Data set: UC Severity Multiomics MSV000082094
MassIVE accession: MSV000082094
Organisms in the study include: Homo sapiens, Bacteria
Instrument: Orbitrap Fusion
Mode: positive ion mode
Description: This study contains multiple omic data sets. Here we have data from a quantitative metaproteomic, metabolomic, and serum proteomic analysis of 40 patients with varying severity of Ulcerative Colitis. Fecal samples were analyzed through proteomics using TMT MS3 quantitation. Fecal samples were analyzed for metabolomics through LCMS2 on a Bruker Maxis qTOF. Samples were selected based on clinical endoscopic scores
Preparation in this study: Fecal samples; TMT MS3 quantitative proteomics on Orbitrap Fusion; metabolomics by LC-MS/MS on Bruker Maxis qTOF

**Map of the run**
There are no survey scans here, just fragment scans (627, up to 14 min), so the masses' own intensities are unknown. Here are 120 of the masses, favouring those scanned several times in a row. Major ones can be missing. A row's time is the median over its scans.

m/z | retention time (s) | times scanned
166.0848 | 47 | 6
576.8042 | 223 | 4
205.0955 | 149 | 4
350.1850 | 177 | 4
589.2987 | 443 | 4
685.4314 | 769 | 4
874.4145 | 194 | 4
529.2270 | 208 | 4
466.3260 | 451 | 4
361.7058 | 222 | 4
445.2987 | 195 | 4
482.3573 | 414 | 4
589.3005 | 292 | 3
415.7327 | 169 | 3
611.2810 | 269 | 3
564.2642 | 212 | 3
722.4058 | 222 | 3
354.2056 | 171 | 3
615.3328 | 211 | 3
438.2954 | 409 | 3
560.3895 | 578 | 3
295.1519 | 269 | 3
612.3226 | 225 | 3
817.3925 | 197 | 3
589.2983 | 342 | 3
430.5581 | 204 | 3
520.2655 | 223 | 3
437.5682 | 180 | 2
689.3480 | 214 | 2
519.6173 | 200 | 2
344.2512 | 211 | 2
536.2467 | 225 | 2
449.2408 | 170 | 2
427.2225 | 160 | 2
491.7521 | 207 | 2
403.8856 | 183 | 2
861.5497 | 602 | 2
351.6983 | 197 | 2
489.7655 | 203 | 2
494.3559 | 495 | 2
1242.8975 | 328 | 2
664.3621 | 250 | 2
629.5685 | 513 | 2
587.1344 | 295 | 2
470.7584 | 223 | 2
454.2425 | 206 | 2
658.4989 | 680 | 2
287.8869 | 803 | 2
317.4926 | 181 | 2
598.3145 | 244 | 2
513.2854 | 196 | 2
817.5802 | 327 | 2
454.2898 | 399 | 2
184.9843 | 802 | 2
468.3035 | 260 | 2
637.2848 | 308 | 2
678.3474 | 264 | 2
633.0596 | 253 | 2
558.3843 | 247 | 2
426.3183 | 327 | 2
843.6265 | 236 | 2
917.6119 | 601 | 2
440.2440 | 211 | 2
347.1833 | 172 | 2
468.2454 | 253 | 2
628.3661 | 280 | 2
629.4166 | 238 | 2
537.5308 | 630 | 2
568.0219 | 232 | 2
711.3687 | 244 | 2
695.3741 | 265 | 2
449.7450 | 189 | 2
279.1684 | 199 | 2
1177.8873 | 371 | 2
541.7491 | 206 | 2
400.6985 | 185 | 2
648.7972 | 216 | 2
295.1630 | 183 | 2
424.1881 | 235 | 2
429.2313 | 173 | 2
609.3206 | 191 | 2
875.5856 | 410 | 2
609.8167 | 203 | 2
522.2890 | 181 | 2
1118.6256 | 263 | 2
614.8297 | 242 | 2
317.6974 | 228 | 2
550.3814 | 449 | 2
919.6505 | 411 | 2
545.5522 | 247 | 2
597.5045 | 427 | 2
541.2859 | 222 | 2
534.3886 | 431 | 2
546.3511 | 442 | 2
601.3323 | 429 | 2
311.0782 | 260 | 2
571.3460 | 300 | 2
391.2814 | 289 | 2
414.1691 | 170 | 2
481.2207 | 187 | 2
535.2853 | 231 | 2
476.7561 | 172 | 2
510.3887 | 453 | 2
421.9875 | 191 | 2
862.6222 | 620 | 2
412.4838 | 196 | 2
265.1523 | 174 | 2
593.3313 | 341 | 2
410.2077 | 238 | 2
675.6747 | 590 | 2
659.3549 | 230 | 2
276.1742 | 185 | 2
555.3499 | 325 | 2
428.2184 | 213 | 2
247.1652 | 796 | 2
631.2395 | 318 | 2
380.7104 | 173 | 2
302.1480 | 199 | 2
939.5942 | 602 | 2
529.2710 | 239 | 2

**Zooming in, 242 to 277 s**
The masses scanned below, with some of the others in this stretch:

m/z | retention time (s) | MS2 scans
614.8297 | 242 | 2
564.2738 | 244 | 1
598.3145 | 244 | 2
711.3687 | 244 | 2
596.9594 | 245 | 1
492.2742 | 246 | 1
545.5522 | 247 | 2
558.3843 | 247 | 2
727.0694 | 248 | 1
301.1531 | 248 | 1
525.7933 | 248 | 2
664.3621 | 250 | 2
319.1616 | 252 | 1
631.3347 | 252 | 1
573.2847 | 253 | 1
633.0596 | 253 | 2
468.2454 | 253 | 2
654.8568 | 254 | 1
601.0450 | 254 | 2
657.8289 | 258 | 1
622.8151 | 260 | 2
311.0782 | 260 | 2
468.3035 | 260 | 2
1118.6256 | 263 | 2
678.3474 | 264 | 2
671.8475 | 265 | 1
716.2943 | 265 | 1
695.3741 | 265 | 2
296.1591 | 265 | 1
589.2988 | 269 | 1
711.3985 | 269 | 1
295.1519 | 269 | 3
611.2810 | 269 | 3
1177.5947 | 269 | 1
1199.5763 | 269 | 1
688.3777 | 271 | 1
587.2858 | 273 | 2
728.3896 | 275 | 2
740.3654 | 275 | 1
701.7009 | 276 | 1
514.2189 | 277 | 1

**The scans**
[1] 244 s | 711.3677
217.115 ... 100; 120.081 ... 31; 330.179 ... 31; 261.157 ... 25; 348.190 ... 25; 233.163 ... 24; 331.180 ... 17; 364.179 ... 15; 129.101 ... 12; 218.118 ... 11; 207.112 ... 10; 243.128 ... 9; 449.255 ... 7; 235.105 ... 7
Ion C36H51N6O9+, likely [M+H]+ of C36H50N6O9; structure open. Confidence 0.91.
Annotated peaks:
- 348.190 C18H26N3O4+
- 330.179 C18H24N3O3+
- 261.157 C15H21N2O2+
- 243.128 C6H19N4O6+
- 233.163 C14H21N2O+
- 207.112 C11H15N2O2+
- 129.101 C6H13N2O+

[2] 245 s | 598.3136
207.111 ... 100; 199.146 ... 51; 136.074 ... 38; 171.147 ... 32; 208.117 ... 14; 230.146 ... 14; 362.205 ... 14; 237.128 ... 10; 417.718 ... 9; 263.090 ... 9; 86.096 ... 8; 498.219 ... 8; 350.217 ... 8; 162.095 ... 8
Fragments with one fitting formula: 86.096 C5H12N+. No confident formula. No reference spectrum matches.

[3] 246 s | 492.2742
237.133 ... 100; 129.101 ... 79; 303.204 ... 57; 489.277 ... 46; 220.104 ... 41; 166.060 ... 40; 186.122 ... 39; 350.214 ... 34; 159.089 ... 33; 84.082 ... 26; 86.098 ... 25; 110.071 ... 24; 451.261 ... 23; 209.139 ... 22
Ion formula probably C22H39N5NaO6+. The call may need more than this one scan. Confidence 0.70.
Annotated peaks:
- 350.214 C15H29N5NaO3+
- 209.139 C10H17N4O+
- 186.122 C8H16N3O2+
- 166.060 C7H8N3O2+
- 159.089 C8H12N2Na+
- 129.101 C6H13N2O+
- 110.071 C5H8N3+

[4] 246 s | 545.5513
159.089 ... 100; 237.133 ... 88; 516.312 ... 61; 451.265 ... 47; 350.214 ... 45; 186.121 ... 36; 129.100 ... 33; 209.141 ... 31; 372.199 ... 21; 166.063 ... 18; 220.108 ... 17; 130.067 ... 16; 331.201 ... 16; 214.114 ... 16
No confident formula. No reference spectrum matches.

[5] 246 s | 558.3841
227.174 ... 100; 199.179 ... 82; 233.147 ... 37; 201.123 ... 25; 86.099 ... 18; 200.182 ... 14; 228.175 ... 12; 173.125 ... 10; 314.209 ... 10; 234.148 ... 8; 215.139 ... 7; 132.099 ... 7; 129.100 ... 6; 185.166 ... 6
Ion C27H52N5O7+, likely [M+H]+ of C27H51N5O7; structure open. Confidence 0.98.
Annotated peaks:
- 314.209 C15H28N3O4+
- 227.174 C12H23N2O2+
- 215.139 C10H19N2O3+
- 201.123 C9H17N2O3+
- 199.179 C11H23N2O+

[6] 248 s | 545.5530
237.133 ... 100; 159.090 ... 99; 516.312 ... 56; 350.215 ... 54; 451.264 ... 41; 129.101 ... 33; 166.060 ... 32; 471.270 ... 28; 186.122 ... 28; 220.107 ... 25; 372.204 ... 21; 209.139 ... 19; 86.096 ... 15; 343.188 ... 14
Fragments with one fitting formula: 86.096 C5H12N+. No confident formula. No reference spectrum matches.

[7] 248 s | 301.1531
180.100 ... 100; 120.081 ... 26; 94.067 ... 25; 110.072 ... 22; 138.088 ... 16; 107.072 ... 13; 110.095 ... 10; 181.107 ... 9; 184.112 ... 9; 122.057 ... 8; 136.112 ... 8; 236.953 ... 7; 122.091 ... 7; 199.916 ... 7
Ion C17H21N2O3+, likely [M+H]+ of C17H20N2O3; structure open. Confidence 0.80.
Annotated peaks:
- 184.112 C13H14N+
- 180.100 C10H14NO2+
- 136.112 C9H14N+
- 110.095 C7H12N+

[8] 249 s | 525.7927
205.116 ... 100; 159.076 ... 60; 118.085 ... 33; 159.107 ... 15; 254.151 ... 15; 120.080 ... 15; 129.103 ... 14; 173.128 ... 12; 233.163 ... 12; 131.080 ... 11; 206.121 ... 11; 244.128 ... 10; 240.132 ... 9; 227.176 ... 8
Fragments with one fitting formula: 131.080 C5H11N2O2+, 129.103 C6H13N2O+, 118.085 C5H12NO2+. No confident formula. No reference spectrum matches.

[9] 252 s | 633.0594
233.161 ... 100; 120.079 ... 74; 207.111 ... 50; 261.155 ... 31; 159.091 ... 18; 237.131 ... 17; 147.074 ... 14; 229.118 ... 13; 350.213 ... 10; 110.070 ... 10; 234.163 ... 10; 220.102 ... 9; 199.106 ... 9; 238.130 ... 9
No confident formula. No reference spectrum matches.

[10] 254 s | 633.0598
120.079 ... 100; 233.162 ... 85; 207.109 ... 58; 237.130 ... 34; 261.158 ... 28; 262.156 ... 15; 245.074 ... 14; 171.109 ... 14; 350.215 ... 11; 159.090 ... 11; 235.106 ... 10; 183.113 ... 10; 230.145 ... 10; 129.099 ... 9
No confident formula. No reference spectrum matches.

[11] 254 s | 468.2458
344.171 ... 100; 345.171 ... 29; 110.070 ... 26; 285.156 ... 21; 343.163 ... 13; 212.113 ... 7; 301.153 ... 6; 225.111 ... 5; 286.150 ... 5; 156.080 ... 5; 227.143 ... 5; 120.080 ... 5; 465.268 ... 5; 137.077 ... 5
Fragments with one fitting formula: 156.080 C11H10N+. Tentative formulas, best first: C26H34N3O5+ 0.24. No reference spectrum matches.

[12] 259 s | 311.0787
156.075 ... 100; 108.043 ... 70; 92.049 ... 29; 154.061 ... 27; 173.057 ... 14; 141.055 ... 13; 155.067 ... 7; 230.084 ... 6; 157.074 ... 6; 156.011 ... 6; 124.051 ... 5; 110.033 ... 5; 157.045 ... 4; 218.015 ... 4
[M+H]+ of C12H14N4O4S. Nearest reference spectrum Sulfadimethoxine, c1c(NS(=O)(=O)c2ccc(N)cc2)nc(OC)nc1OC; the fit is partial, so an isomer is as likely. The isomer Sulfadoxine (COc1ncnc(NS(=O)(=O)c2ccc(N)cc2)c1OC) fits about as well.
Annotated peaks:
- 156.075 C6H10N3O2+
- 156.011 C6H6NO2S+
- 154.061 C6H8N3O2+
- 141.055 C7H9O3+
- 124.051 C5H6N3O+
- 108.043 C6H6NO+
- 92.049 C6H6N+

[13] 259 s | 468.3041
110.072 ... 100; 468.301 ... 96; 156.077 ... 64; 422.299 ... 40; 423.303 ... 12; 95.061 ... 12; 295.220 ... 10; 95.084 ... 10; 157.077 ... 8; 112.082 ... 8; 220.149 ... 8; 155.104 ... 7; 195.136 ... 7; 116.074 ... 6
Ion formula probably C24H42N3O6+. Confidence 0.67.
Annotated peaks:
- 468.301 C24H42N3O6+ (precursor)
- 422.299 C23H40N3O4+ loss of CH2O2
- 295.220 C13H31N2O5+
- 195.136 C12H19O2+
- 156.077 C6H10N3O2+
- 110.072 C5H8N3+
- 95.084 C7H11+
- 95.061 C5H7N2+
Possible structures for C24H41N3O6 [M+H]+ (probability):
- CCCCCCCCC1OOC(CCCCCCCC(=O)NC(Cc2cnc[nH]2)C(=O)O)O1 (in silico) 0.12
- not listed 0.88

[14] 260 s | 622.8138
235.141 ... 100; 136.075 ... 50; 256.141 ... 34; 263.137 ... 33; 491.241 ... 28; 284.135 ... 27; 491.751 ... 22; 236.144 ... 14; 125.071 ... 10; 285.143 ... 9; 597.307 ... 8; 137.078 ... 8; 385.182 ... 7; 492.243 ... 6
No confident formula. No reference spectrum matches.

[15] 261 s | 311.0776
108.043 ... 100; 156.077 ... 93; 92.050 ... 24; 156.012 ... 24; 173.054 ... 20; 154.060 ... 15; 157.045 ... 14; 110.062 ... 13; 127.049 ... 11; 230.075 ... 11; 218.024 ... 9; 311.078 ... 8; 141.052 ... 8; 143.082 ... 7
Likely Sulfadimethoxine, COc1cc(NS(=O)(=O)c2ccc(N)cc2)nc(OC)n1 (C12H14N4O4S, [M+H]+). Confidence 0.75.
Annotated peaks:
- 311.078 C12H15N4O4S+ (precursor)
- 173.054 C6H9N2O4+
- 156.077 C6H10N3O2+ (*Nc1cc(OC)nc(OC)n1)
- 156.012 C6H6NO2S+ (*S(=O)(=O)c1ccc(N)cc1)
- 154.060 C6H8N3O2+ (*Nc1cc(OC)nc(OC)n1)
- 143.082 C6H11N2O2+
- 127.049 C5H7N2O2+
- 108.043 C6H6NO+
- 92.050 C6H6N+ (*c1ccc(N)cc1)
Possible structures for C12H14N4O4S [M+H]+ (probability):
- Sulfadimethoxine, COc1cc(NS(=O)(=O)c2ccc(N)cc2)nc(OC)n1 0.75
- sulphamoprine, COc1cc(OC)nc(NS(=O)(=O)c2ccc(N)cc2)n1 0.09
- Sulfadoxine, COc1ncnc(NS(=O)(=O)c2ccc(N)cc2)c1OC 0.05
- not listed 0.11

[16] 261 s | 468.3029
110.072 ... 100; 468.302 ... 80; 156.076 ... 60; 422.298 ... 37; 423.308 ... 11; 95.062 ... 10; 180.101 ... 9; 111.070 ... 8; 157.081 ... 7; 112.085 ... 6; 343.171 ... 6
Ion C24H42N3O6+, likely [M+H]+ of C24H41N3O6; structure open. Confidence 0.91.
Annotated peaks:
- 468.302 C24H42N3O6+ (precursor)
- 422.298 C23H40N3O4+ loss of CH2O2
- 180.101 C10H14NO2+
- 156.076 C6H10N3O2+
- 112.085 C5H10N3+

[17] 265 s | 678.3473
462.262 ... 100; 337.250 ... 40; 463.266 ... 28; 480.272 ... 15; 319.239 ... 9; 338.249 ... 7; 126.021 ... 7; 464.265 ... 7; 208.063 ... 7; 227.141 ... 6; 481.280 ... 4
Ion C32H56NO12S+, likely [M+H]+ of C32H55NO12S; structure open. Confidence 0.95.
Annotated peaks:
- 337.250 C24H33O+
- 319.239 C24H31+
- 227.141 C16H19O+
- 208.063 C7H14NO4S+
- 126.021 C2H8NO3S+
Possible structures for C32H55NO12S [M+H]+ (probability):
- CC(CCC(=O)NCCS(=O)(=O)O)C1CCC2C3C(O)CC4CC(OC5OC(CO)C(O)C(O)C5O)CCC4(C)C3CC(O)C12C 0.43
- not listed 0.57

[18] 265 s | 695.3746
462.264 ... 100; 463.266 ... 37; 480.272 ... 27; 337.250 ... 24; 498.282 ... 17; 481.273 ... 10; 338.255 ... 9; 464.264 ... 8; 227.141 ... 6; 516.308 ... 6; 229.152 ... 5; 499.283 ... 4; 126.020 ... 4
Comes out with scan 17, and together they fit one molecule, C32H55NO12S, as [M+H]+ there and [M+NH4]+ here. That would make the ion C32H59N2O12S+.
Annotated peaks:
- 464.264 C22H42NO7S+
- 462.264 C22H40NO9+
- 229.152 C11H21N2O3+
- 227.141 C16H19O+
- 126.020 C2H8NO3S+

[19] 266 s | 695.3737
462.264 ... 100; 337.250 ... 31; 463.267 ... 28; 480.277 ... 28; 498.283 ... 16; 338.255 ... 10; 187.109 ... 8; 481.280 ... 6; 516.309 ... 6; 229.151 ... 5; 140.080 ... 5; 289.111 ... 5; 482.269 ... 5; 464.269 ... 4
Appears at about the same time as scan 17, and together they fit one molecule, C32H55NO12S, as [M+H]+ there and [M+NH4]+ here. That would make the ion C32H59N2O12S+.
Annotated peaks:
- 480.277 C22H42NO10+

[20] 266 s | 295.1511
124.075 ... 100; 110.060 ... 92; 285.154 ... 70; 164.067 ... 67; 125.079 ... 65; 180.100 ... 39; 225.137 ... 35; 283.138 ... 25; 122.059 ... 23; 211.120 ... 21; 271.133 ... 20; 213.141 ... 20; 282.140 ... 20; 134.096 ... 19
Fragments with one fitting formula: 134.096 C9H12N+. No confident formula. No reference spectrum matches.

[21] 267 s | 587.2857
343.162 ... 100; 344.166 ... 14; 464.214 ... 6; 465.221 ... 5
Ion C33H39N4O6+, likely [M+H]+ of C33H38N4O6; structure open. Confidence 0.98.
Annotated peaks:
- 465.221 C28H33O6+
- 464.214 C26H30N3O5+
Possible structures for C33H38N4O6 [M+H]+ (probability):
- C=CC1=C(C)C(Cc2[nH]c(C=C3N=C(CC4NC(=O)C(C)=C4C=C)C(C)=C3CCC(=O)O)c(CCC(=O)O)c2C)NC1=O (in silico) 0.13
- not listed 0.87

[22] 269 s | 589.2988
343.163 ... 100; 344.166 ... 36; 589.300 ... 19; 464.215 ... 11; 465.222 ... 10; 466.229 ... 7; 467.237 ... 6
Tentatively C=CC1=C(C)C(CC2=NC(=Cc3[nH]c(CC4NC(=O)C(C)=C4CC)c(C)c3CCC(=O)O)C(CCC(=O)O)=C2C)NC1=O (C33H40N4O6, [M+H]+). Confidence 0.59.
Annotated peaks:
- 589.300 C33H41N4O6+ (precursor)
- 467.237 C28H35O6+
- 466.229 C26H32N3O5+
- 465.222 C28H33O6+
- 464.215 C26H30N3O5+
- 343.163 C19H23N2O4+
Possible structures for C33H40N4O6 [M+H]+ (probability):
- C=CC1=C(C)C(CC2=NC(=Cc3[nH]c(CC4NC(=O)C(C)=C4CC)c(C)c3CCC(=O)O)C(CCC(=O)O)=C2C)NC1=O 0.59
- not listed 0.41

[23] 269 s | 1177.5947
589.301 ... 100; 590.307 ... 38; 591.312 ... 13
Comes out with scan 22, and the two masses fit one molecule, C33H40N4O6, as [M+H]+ there and [2M+H]+ here. So this ion is probably C66H81N8O12+.

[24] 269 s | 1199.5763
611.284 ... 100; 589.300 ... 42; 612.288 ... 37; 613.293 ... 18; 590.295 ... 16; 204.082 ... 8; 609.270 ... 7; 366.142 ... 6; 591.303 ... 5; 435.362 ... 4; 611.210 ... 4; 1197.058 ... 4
Elutes with scan 22, and together they fit one molecule, C33H40N4O6, as [M+H]+ there and [2M+Na]+ here. That would make the ion C66H80N8NaO12+.

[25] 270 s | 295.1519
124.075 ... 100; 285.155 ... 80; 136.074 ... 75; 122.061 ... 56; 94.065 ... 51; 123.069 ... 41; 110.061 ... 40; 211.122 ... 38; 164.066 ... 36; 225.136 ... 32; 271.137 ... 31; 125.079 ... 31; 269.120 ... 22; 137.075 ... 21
Fragments with one fitting formula: 110.061 C6H8NO+, 94.065 C6H8N+. No confident formula. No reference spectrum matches.

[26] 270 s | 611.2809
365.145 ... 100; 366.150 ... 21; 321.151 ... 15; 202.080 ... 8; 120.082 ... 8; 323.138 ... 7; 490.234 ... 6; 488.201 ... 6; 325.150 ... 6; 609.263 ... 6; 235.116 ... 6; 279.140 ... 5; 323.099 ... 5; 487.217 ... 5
Elutes with scan 22, and the two masses fit one molecule, C33H40N4O6, as [M+H]+ there and [M+Na]+ here. Tentatively C=CC1=C(C)C(CC2=NC(=Cc3[nH]c(CC4NC(=O)C(C)=C4CC)c(C)c3CCC(=O)O)C(CCC(=O)O)=C2C)NC1=O (C33H40N4O6, [M+Na]+). Confidence 0.52. Likely class: Tetrapyrroles and derivatives. This ion alone may not settle the call.
Annotated peaks:
- 279.140 C11H20N4NaO3+

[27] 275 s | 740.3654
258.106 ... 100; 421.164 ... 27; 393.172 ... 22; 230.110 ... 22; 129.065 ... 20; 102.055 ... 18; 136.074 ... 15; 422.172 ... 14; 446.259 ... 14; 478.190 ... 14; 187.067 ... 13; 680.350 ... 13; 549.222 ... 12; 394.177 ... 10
Precursor loses C2H4O2 to 680.350. Fragments with one fitting formula: 102.055 C4H8NO2+. No confident formula. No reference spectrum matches.

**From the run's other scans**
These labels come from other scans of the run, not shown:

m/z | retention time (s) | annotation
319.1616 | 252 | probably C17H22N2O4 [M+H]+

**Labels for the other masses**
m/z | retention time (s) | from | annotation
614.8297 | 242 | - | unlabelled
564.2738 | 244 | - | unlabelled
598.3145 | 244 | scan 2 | unlabelled
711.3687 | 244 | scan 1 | probably C36H50N6O9 [M+H]+
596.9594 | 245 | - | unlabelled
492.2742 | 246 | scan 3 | tentatively C22H39N5NaO6+
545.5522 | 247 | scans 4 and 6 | unlabelled
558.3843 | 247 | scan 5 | probably C27H51N5O7 [M+H]+
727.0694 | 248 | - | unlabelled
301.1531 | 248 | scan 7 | probably C17H20N2O3 [M+H]+
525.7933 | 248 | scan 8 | unlabelled
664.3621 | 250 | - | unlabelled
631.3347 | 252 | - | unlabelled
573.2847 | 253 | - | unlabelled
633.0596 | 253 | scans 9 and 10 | unlabelled
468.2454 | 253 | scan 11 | unlabelled
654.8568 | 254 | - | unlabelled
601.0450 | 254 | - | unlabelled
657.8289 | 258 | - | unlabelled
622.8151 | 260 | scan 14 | unlabelled
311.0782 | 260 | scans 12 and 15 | likely Sulfadimethoxine, C12H14N4O4S [M+H]+, often an added standard
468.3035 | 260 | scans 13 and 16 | probably C24H41N3O6 [M+H]+
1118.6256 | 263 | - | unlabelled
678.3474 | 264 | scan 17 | probably C32H55NO12S [M+H]+
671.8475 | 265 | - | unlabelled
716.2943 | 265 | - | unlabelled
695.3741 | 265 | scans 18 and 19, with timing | probably [M+NH4]+ of the molecule that gives 678.3474 (C32H55NO12S)
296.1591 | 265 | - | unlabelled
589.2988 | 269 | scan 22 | tentatively C=CC1=C(C)C(CC2=NC(=Cc3[nH]c(CC4NC(=O)C(C)=C4CC)c(C)c3CCC(=O)O)C(CCC(=O)O)=C2C)NC1=O, C33H40N4O6 [M+H]+
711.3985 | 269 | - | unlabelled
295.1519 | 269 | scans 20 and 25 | unlabelled
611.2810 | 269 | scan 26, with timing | probably [M+Na]+ of the molecule that gives 589.2988 (C33H40N4O6)
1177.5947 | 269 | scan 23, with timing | probably [2M+H]+ of the molecule that gives 589.2988 (C33H40N4O6)
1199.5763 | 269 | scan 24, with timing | probably [2M+Na]+ of the molecule that gives 589.2988 (C33H40N4O6)
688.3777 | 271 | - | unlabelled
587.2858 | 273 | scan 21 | probably C33H38N4O6 [M+H]+
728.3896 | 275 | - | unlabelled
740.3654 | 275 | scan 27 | unlabelled
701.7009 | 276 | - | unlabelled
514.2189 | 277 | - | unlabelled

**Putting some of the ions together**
- At 264 s, 2 masses probably come from one molecule, C32H55NO12S: 678.3474 [M+H]+ and 695.3741 [M+NH4]+.
- At 269 s, 4 masses probably come from one molecule, tentatively C=CC1=C(C)C(CC2=NC(=Cc3[nH]c(CC4NC(=O)C(C)=C4CC)c(C)c3CCC(=O)O)C(CCC(=O)O)=C2C)NC1=O (C33H40N4O6): 589.2988 [M+H]+, 611.2810 [M+Na]+, 1177.5947 [2M+H]+ and 1199.5763 [2M+Na]+.